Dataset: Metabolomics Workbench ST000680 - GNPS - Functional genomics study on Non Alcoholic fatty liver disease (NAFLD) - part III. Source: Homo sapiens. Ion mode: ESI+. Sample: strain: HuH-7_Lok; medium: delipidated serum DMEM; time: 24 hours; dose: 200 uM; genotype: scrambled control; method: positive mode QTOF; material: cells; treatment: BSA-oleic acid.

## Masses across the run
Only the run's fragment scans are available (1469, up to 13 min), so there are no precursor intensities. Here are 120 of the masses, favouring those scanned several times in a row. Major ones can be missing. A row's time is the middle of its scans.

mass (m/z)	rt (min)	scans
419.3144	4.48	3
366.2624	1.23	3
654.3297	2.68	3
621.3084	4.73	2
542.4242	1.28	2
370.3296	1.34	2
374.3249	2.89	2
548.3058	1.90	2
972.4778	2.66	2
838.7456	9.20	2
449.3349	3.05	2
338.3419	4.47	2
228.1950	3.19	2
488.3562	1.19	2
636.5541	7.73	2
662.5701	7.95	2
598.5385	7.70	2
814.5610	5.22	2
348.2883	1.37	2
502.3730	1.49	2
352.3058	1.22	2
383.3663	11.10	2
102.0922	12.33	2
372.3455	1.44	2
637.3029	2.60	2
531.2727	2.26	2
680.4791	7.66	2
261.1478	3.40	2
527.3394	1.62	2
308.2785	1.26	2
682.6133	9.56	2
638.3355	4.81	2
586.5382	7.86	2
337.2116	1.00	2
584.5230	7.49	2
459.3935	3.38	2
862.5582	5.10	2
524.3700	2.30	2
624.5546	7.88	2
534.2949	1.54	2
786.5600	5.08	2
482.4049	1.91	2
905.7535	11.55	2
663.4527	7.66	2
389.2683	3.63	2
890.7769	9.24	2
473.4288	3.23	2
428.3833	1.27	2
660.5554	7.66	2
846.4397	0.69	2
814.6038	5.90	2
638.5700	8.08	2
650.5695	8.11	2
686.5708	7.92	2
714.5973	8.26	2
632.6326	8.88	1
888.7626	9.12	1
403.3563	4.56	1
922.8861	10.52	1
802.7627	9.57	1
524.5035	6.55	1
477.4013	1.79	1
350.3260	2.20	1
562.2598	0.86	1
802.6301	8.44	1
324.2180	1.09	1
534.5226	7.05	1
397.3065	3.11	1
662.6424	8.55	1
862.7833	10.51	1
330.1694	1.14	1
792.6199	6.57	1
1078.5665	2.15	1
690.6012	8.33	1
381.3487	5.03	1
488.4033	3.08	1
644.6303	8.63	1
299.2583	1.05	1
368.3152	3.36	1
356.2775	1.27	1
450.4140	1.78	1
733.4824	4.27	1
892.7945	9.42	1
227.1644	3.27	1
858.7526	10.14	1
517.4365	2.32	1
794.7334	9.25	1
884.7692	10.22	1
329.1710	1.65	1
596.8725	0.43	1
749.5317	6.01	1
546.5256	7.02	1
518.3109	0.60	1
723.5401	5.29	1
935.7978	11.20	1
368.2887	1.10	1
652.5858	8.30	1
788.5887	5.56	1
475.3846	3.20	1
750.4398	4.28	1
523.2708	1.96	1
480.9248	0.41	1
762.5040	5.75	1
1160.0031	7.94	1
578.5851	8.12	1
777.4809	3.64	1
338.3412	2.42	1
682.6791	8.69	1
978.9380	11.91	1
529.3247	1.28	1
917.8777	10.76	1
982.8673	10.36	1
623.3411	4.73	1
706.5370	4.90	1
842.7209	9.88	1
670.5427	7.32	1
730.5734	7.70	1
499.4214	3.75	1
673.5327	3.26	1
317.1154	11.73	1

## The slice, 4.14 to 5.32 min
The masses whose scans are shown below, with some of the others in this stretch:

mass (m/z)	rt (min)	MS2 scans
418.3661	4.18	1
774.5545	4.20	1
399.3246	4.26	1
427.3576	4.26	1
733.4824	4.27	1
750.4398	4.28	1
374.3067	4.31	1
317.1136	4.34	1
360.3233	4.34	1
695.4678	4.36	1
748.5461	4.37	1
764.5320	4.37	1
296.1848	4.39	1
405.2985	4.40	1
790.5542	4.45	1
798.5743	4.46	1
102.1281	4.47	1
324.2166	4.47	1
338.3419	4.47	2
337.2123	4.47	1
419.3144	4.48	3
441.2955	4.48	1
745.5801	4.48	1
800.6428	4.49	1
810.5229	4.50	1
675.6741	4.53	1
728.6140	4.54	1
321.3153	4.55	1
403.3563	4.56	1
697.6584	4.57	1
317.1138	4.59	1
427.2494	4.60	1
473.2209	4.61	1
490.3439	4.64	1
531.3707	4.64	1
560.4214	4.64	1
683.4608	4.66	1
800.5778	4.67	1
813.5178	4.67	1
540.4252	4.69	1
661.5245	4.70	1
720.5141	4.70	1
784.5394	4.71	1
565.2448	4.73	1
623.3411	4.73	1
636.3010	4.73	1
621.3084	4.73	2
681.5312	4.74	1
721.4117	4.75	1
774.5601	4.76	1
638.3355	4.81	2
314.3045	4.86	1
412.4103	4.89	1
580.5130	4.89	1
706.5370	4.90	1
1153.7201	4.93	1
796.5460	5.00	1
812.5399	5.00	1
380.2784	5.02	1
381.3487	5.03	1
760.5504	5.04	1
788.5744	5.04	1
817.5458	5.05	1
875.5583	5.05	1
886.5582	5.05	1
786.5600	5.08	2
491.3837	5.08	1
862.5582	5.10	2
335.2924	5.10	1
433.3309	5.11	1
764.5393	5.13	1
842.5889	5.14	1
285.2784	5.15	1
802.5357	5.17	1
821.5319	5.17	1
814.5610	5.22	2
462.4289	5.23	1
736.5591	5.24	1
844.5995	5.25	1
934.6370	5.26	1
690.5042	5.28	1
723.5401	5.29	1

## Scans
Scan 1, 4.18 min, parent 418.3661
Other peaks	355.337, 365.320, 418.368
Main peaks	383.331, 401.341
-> [M+NH4]+ of C27H44O2; best candidate, uncertain: 7-Oxocholesterol, CC(C)CCCC(C)C1CCC2C3C(=O)C=C4CC(O)CCC4(C)C3CCC12C. Confidence 0.53. Class: Steroids and steroid derivatives.
Annotated peaks: m/z 365.320 C27H41+ (2 H2O + NH3 lost); m/z 383.331 C27H43O+ (H2O + NH3 lost); m/z 401.341 C27H45O2+ (NH3 lost); m/z 418.368 C27H48NO2+ precursor
Structure candidates for C27H44O2 [M+NH4]+, most likely first: 7-Oxocholesterol, CC(C)CCCC(C)C1CCC2C3C(=O)C=C4CC(O)CCC4(C)C3CCC12C, p=0.53; CC(C)CCCC(C)C1CCC2C3CC(O)C4=CC(=O)CCC4(C)C3CCC12C, p=0.11; CC(C)CCCC(C)C1CCC2C3CCC45OC4C(=O)CCC5(C)C3CCC12C, p=0.06; CC(C)CCCC(C)C1CCC2C3CC(O)=C4CC5OC5CC4(C)C3CCC12C, p=0.03; not listed, p=0.27

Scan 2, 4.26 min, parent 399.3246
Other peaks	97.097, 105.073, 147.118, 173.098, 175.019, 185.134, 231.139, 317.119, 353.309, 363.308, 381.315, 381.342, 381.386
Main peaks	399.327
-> The ion is C27H43O2+.

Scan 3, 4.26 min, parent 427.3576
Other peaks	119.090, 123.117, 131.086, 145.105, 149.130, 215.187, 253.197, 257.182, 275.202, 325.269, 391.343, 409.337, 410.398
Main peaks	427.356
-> Low-mass fragments fit 131.086 C10H11+, 123.117 C9H15+. No formula scored well. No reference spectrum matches.

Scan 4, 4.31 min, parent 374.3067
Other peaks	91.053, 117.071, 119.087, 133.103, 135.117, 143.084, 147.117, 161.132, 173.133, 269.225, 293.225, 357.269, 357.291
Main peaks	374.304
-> Tentative composition C24H40NO2+. This scan alone may not settle the call.

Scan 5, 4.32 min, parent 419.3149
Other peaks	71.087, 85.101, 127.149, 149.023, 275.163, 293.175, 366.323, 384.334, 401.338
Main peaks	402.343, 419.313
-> The ion is C26H43O4+. This scan alone may not settle the call. Some main peaks are unassigned, so the spectrum may be mixed.

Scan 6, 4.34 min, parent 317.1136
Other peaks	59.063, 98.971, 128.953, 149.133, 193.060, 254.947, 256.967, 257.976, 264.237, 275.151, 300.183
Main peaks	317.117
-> The ion is C16H22KO4+. This ion alone may not settle the call.

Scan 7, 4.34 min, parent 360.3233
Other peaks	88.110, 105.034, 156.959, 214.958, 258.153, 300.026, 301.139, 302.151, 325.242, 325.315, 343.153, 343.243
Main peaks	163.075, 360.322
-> The ion is C22H43NNaO+. This ion alone may not settle the call.

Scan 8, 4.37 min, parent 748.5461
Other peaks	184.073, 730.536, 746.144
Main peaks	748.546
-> Tentative composition C40H79NO9P+. Confidence 0.67.
Annotated peaks: m/z 184.073 C5H15NO4P+; m/z 730.536 C40H77NO8P+ (H2O lost); m/z 748.546 C40H79NO9P+ precursor

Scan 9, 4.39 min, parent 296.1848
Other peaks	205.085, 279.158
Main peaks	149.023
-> [M+NH4]+ of C16H22O4; probably Dibutyl phthalate, CCCCOC(=O)c1ccccc1C(=O)OCCCC or a near isomer. Confidence 0.90. Class: Benzene and substituted derivatives.
Annotated peaks: m/z 149.023 C8H5O3+; m/z 279.158 C16H23O4+ (NH3 lost)
Structure candidates for C16H22O4 [M+NH4]+, most likely first: Dibutyl phthalate, CCCCOC(=O)c1ccccc1C(=O)OCCCC, p=0.45; Diisobutyl phthalate, CC(C)COC(=O)c1ccccc1C(=O)OCC(C)C, p=0.03; not listed, p=0.52

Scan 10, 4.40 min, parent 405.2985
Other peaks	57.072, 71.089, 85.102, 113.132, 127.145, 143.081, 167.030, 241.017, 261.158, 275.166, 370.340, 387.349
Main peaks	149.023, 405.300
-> Tentative composition C25H41O4+. This scan alone may not settle the call.

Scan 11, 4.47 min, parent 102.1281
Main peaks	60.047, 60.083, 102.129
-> Tentative composition C6H16N+.

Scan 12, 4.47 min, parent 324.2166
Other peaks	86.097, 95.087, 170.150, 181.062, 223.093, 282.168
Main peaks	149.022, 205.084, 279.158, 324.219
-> Tentative composition C18H30NO4+. This scan alone may not settle the call.

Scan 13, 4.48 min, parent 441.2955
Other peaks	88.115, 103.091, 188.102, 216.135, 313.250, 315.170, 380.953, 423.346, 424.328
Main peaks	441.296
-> [M+Na]+ of C26H42O4; probably Diisononyl phthalate, CC(C)CCCCCCOC(=O)c1ccccc1C(=O)OCCCCCCC(C)C or a near isomer. Confidence 0.71. Class: Benzene and substituted derivatives. This ion alone may not settle the call.
Annotated peaks: m/z 313.250 C20H34NaO+ (C6H8O3 lost); m/z 441.296 C26H42NaO4+ precursor

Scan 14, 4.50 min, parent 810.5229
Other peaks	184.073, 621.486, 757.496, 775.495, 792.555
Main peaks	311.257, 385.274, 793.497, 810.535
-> Likely formula C44H73O10P ([M+NH4]+, ion C44H77NO10P+). Confidence 0.98. Class: Glycerophospholipids.
Annotated peaks: m/z 311.257 C19H35O3+; m/z 385.274 C25H37O3+; m/z 775.495 C44H72O9P+ (H2O + NH3 lost); m/z 793.497 C44H74O10P+ (NH3 lost); m/z 810.535 C44H77NO10P+ precursor

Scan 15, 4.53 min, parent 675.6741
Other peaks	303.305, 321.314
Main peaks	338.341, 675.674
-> The ion is C44H87N2O2+. Confidence 0.98. Class: Fatty Acyls.
Annotated peaks: m/z 303.305 C22H39+; m/z 321.314 C22H41O+; m/z 338.341 C22H44NO+; m/z 675.674 C44H87N2O2+ precursor

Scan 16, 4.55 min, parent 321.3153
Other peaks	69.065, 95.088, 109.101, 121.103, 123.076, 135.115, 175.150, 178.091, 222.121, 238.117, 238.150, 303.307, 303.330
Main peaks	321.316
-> Losses from the precursor: H2O to 303.307. Low-mass fragments fit 109.101 C8H13+. No formula scored well. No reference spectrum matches.

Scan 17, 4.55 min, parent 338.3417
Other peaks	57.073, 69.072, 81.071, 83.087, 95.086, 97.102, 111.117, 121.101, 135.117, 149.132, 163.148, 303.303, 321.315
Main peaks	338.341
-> The ion is C22H44NO+. Confidence 1.00. Class: Fatty Acyls.
Annotated peaks: m/z 95.086 C7H11+; m/z 97.102 C7H13+; m/z 111.117 C8H15+; m/z 121.101 C9H13+; m/z 135.117 C10H15+; m/z 149.132 C11H17+; m/z 163.148 C12H19+; m/z 303.303 C22H39+ (H2O + NH3 lost); m/z 321.315 C22H41O+ (NH3 lost); m/z 338.341 C22H44NO+ precursor

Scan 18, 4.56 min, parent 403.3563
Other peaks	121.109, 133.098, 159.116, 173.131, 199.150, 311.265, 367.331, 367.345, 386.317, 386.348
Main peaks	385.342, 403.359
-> The ion is C27H47O2+. This scan alone may not settle the call.

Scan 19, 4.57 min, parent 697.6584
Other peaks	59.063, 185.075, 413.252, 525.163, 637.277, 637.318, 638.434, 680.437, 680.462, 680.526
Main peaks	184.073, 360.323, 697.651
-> Probably FA 22:1 amide, C22H43NO, as [2M+Na]+. This ion alone may not settle the call. Confidence 0.88.
Annotated peaks: m/z 360.323 C22H43NNaO+; m/z 697.651 C44H86N2NaO2+ precursor

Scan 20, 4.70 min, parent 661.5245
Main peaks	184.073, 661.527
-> Likely formula C36H73N2O6P ([M+H]+, ion C36H74N2O6P+). Confidence 0.99. Class: Sphingolipids.
Annotated peaks: m/z 184.073 C5H15NO4P+; m/z 661.527 C36H74N2O6P+ precursor

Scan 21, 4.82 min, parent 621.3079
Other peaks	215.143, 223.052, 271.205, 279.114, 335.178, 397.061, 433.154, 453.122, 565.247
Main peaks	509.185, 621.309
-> Likely formula C33H50O7P2 ([M+H]+, ion C33H51O7P2+). Confidence 0.94. Class: Benzene and substituted derivatives.
Annotated peaks: m/z 215.143 C15H19O+; m/z 223.052 C11H12O3P+; m/z 271.205 C19H27O+; m/z 279.114 C15H20O3P+; m/z 397.061 C17H19O7P2+; m/z 433.154 C19H31O7P2+ (C14H20 lost); m/z 453.122 C21H27O7P2+ (C12H24 lost); m/z 509.185 C25H35O7P2+ (C8H16 lost); m/z 565.247 C29H43O7P2+ (C4H8 lost); m/z 621.309 C33H51O7P2+ precursor

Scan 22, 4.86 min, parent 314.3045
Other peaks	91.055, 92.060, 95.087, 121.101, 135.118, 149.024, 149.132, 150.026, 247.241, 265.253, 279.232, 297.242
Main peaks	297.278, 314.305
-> The ion is C19H40NO2+. Confidence 1.00.
Annotated peaks: m/z 121.101 C9H13+; m/z 149.132 C11H17+; m/z 247.241 C18H31+; m/z 265.253 C18H33O+; m/z 297.278 C19H37O2+ (NH3 lost); m/z 314.305 C19H40NO2+ precursor

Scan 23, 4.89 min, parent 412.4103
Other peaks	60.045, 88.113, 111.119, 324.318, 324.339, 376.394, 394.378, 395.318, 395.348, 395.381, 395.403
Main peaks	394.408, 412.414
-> Low-mass fragments fit 88.113 C5H14N+, 60.045 C2H6NO+. No formula scored well. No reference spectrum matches.

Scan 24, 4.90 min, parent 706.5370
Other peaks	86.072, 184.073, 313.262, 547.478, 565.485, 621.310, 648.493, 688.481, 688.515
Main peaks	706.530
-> Level 3: PC 30:0 | C38H76NO8P | [M+H]+.
Annotated peaks: m/z 184.073 C5H15NO4P+; m/z 565.485 C35H65O5+; m/z 648.493 C35H71NO7P+ (C3H6O lost); m/z 706.530 C38H77NO8P+ precursor

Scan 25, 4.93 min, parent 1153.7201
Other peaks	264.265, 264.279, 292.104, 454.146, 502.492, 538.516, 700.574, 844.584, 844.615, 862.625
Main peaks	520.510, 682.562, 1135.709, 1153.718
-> The ion is C57H105N2O21+. Confidence 0.97. Class: Sphingolipids.
Annotated peaks: m/z 292.104 C11H18NO8+; m/z 682.562 C40H76NO7+; m/z 700.574 C40H78NO8+; m/z 844.615 C46H86NO12+; m/z 862.625 C46H88NO13+; m/z 1135.709 C57H103N2O20+ (H2O lost); m/z 1153.718 C57H105N2O21+ precursor

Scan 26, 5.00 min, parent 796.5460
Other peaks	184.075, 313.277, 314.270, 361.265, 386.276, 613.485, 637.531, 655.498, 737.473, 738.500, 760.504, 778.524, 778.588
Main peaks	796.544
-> Lipid PC 34:2;O (C42H80NO9P, [M+Na]+); chains and positions are not fixed. Confidence 0.90.
Annotated peaks: m/z 184.075 C12H10NO+; m/z 737.473 C39H71NaO9P+ (C3H9N lost); m/z 738.500 C39H74NNaO8P+ (C3H6O lost); m/z 796.544 C42H80NNaO9P+ precursor

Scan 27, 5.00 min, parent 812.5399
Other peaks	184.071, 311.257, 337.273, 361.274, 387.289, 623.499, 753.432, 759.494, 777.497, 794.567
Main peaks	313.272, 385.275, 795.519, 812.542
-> The ion is C44H79NO10P+. Confidence 0.99. Class: Glycerophospholipids.
Annotated peaks: m/z 311.257 C19H35O3+; m/z 313.272 C19H37O3+; m/z 337.273 C21H37O3+; m/z 361.274 C23H37O3+; m/z 385.275 C25H37O3+; m/z 387.289 C25H39O3+; m/z 623.499 C34H72O7P+ (C10H7NO3 lost); m/z 759.494 C44H72O8P+ (2 H2O + NH3 lost); m/z 795.519 C44H76O10P+ (NH3 lost); m/z 812.542 C44H79NO10P+ precursor

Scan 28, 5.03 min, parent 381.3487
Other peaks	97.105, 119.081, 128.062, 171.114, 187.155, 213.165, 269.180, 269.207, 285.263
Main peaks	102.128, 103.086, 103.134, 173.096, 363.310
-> Tentative composition C28H45+. This ion alone may not settle the call.

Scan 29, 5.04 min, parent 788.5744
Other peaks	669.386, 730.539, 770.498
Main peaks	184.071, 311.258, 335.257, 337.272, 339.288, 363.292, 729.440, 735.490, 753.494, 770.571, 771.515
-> Tentatively the lipid PS O-37:2 (C43H82NO9P, [M+H]+). Confidence 0.58.
Annotated peaks: m/z 311.258 C19H35O3+; m/z 335.257 C21H35O3+; m/z 337.272 C21H37O3+; m/z 339.288 C21H39O3+; m/z 363.292 C26H37N+•; m/z 730.539 C40H77NO8P+ (C3H6O lost); m/z 770.571 C43H81NO8P+ (H2O lost)

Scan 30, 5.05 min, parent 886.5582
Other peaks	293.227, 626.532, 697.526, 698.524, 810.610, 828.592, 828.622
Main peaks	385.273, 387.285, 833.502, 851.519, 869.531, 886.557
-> The ion is C50H81NO10P+. Confidence 0.99. Class: Glycerophospholipids.
Annotated peaks: m/z 851.519 C50H76O9P+ (H2O + NH3 lost); m/z 869.531 C50H78O10P+ (NH3 lost); m/z 886.557 C50H81NO10P+ precursor

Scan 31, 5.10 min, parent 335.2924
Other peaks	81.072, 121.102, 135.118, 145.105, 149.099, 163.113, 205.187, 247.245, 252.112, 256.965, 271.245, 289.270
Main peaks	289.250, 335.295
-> Tentative composition C22H39O2+.

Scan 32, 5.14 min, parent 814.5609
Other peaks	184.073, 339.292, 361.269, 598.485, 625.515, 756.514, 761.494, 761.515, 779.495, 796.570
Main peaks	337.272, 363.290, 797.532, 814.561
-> The ion is C44H81NO10P+. Confidence 0.93. Class: Glycerophospholipids.
Annotated peaks: m/z 184.073 C5H15NO4P+; m/z 337.272 C21H37O3+; m/z 339.292 C24H37N+•; m/z 363.290 C23H39O3+; m/z 598.485 C38H64NO4+; m/z 756.514 C41H75NO9P+ (C3H6O lost); m/z 761.515 C44H74O8P+ (2 H2O + NH3 lost); m/z 797.532 C44H78O10P+ (NH3 lost); m/z 814.561 C44H81NO10P+ precursor

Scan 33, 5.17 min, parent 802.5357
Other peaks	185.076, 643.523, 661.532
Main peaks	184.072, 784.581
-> PC 38:8, C46H76NO8P, [M+H]+; phosphatidylcholine by its class-specific fragments.
Annotated peaks: m/z 184.072 C5H15NO4P+; m/z 643.523 C41H72O3P+ (C5H5NO5 lost)

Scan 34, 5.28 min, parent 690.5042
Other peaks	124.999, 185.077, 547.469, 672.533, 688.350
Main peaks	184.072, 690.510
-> [M+H]+ of PC 29:1, C37H72NO8P (rule-based lipid annotation).
Annotated peaks: m/z 547.469 C35H63O4+; m/z 690.510 C37H73NO8P+ precursor

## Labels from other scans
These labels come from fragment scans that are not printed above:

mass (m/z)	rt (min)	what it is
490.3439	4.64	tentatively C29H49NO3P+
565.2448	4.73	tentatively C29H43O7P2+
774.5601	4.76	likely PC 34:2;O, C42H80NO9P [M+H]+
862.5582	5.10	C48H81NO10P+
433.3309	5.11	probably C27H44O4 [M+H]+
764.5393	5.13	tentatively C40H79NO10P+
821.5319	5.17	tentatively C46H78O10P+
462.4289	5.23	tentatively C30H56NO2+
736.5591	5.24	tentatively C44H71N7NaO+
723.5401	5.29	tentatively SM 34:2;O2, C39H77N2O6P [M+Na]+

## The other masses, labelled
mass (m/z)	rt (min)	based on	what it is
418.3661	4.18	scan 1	tentatively 7-Oxocholesterol, C27H44O2 [M+NH4]+
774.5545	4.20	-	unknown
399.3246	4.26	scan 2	probably C27H43O2+
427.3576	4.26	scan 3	unknown
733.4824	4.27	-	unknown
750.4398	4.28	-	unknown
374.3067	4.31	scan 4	tentatively C24H40NO2+
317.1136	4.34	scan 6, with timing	probably [M+K]+ of the molecule that gives 296.1848 (likely Dibutyl phthalate or an isomer), usually a lab contaminant
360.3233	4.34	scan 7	probably C22H43NNaO+
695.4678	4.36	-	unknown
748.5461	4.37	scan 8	tentatively C40H79NO9P+
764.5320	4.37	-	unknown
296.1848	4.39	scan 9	likely Dibutyl phthalate or an isomer, C16H22O4 [M+NH4]+, usually a lab contaminant
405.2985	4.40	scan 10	tentatively C25H41O4+
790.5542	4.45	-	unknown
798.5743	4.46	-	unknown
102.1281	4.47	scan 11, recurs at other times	tentatively C6H16N+ (perhaps background, or a peak's tail)
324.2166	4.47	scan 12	tentatively C18H30NO4+
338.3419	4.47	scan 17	C22H44NO+
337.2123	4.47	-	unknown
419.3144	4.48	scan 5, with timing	probably [M+H]+ of the molecule that gives 441.2955 (likely Diisononyl phthalate or an isomer), usually a lab contaminant
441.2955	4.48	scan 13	likely Diisononyl phthalate or an isomer, C26H42O4 [M+Na]+, usually a lab contaminant
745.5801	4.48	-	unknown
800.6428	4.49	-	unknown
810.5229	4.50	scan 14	probably C44H73O10P [M+NH4]+
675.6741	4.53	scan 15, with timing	probably [2M+H]+ of the molecule that gives 697.6584 (likely FA 22:1 amide), usually a lab contaminant
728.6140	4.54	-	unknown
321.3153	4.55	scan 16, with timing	probably [M+H-NH3]+ of the molecule that gives 697.6584 (likely FA 22:1 amide), usually a lab contaminant
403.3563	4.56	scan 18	probably C27H47O2+
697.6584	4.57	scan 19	likely FA 22:1 amide, C22H43NO [2M+Na]+, usually a lab contaminant
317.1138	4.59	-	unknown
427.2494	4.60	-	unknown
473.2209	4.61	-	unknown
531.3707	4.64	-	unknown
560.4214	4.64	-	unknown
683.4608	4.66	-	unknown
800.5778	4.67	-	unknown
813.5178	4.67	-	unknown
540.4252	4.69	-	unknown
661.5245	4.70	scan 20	probably C36H73N2O6P [M+H]+
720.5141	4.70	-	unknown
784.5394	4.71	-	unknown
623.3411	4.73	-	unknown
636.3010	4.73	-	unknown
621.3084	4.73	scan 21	probably C33H50O7P2 [M+H]+
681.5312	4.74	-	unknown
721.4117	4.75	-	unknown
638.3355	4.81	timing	probably [M+NH4]+ of the molecule that gives 621.3084 (C33H50O7P2)
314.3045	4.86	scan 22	C19H40NO2+
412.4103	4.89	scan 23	unknown
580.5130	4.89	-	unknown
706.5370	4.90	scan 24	PC 30:0, C38H76NO8P [M+H]+
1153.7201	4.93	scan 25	C57H105N2O21+
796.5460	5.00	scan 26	PC 34:2;O, C42H80NO9P [M+Na]+
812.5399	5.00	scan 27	C44H79NO10P+
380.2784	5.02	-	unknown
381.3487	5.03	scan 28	tentatively C28H45+
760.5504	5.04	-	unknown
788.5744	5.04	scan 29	tentatively PS O-37:2, C43H82NO9P [M+H]+
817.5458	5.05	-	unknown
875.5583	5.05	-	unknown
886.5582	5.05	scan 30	C50H81NO10P+
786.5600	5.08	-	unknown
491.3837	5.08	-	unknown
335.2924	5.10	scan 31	tentatively C22H39O2+
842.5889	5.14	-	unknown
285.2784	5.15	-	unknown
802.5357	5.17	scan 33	PC 38:8, C46H76NO8P [M+H]+
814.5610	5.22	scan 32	C44H81NO10P+
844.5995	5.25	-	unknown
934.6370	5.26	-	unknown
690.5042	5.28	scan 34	PC 29:1, C37H72NO8P [M+H]+

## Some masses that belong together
- At 4.39 min, 2 masses probably come from one molecule, likely Dibutyl phthalate or an isomer (C16H22O4), usually a lab contaminant: 296.1848 [M+NH4]+ and 317.1136 [M+K]+.
- At 4.48 min, 2 masses probably come from one molecule, likely Diisononyl phthalate or an isomer (C26H42O4), usually a lab contaminant: 441.2955 [M+Na]+ and 419.3144 [M+H]+.
- At 4.57 min, 3 masses probably come from one molecule, likely FA 22:1 amide (C22H43NO), usually a lab contaminant: 697.6584 [2M+Na]+, 675.6741 [2M+H]+ and 321.3153 [M+H-NH3]+.
- At 4.73 min, 2 masses probably come from one molecule, C33H50O7P2: 621.3084 [M+H]+ and 638.3355 [M+NH4]+.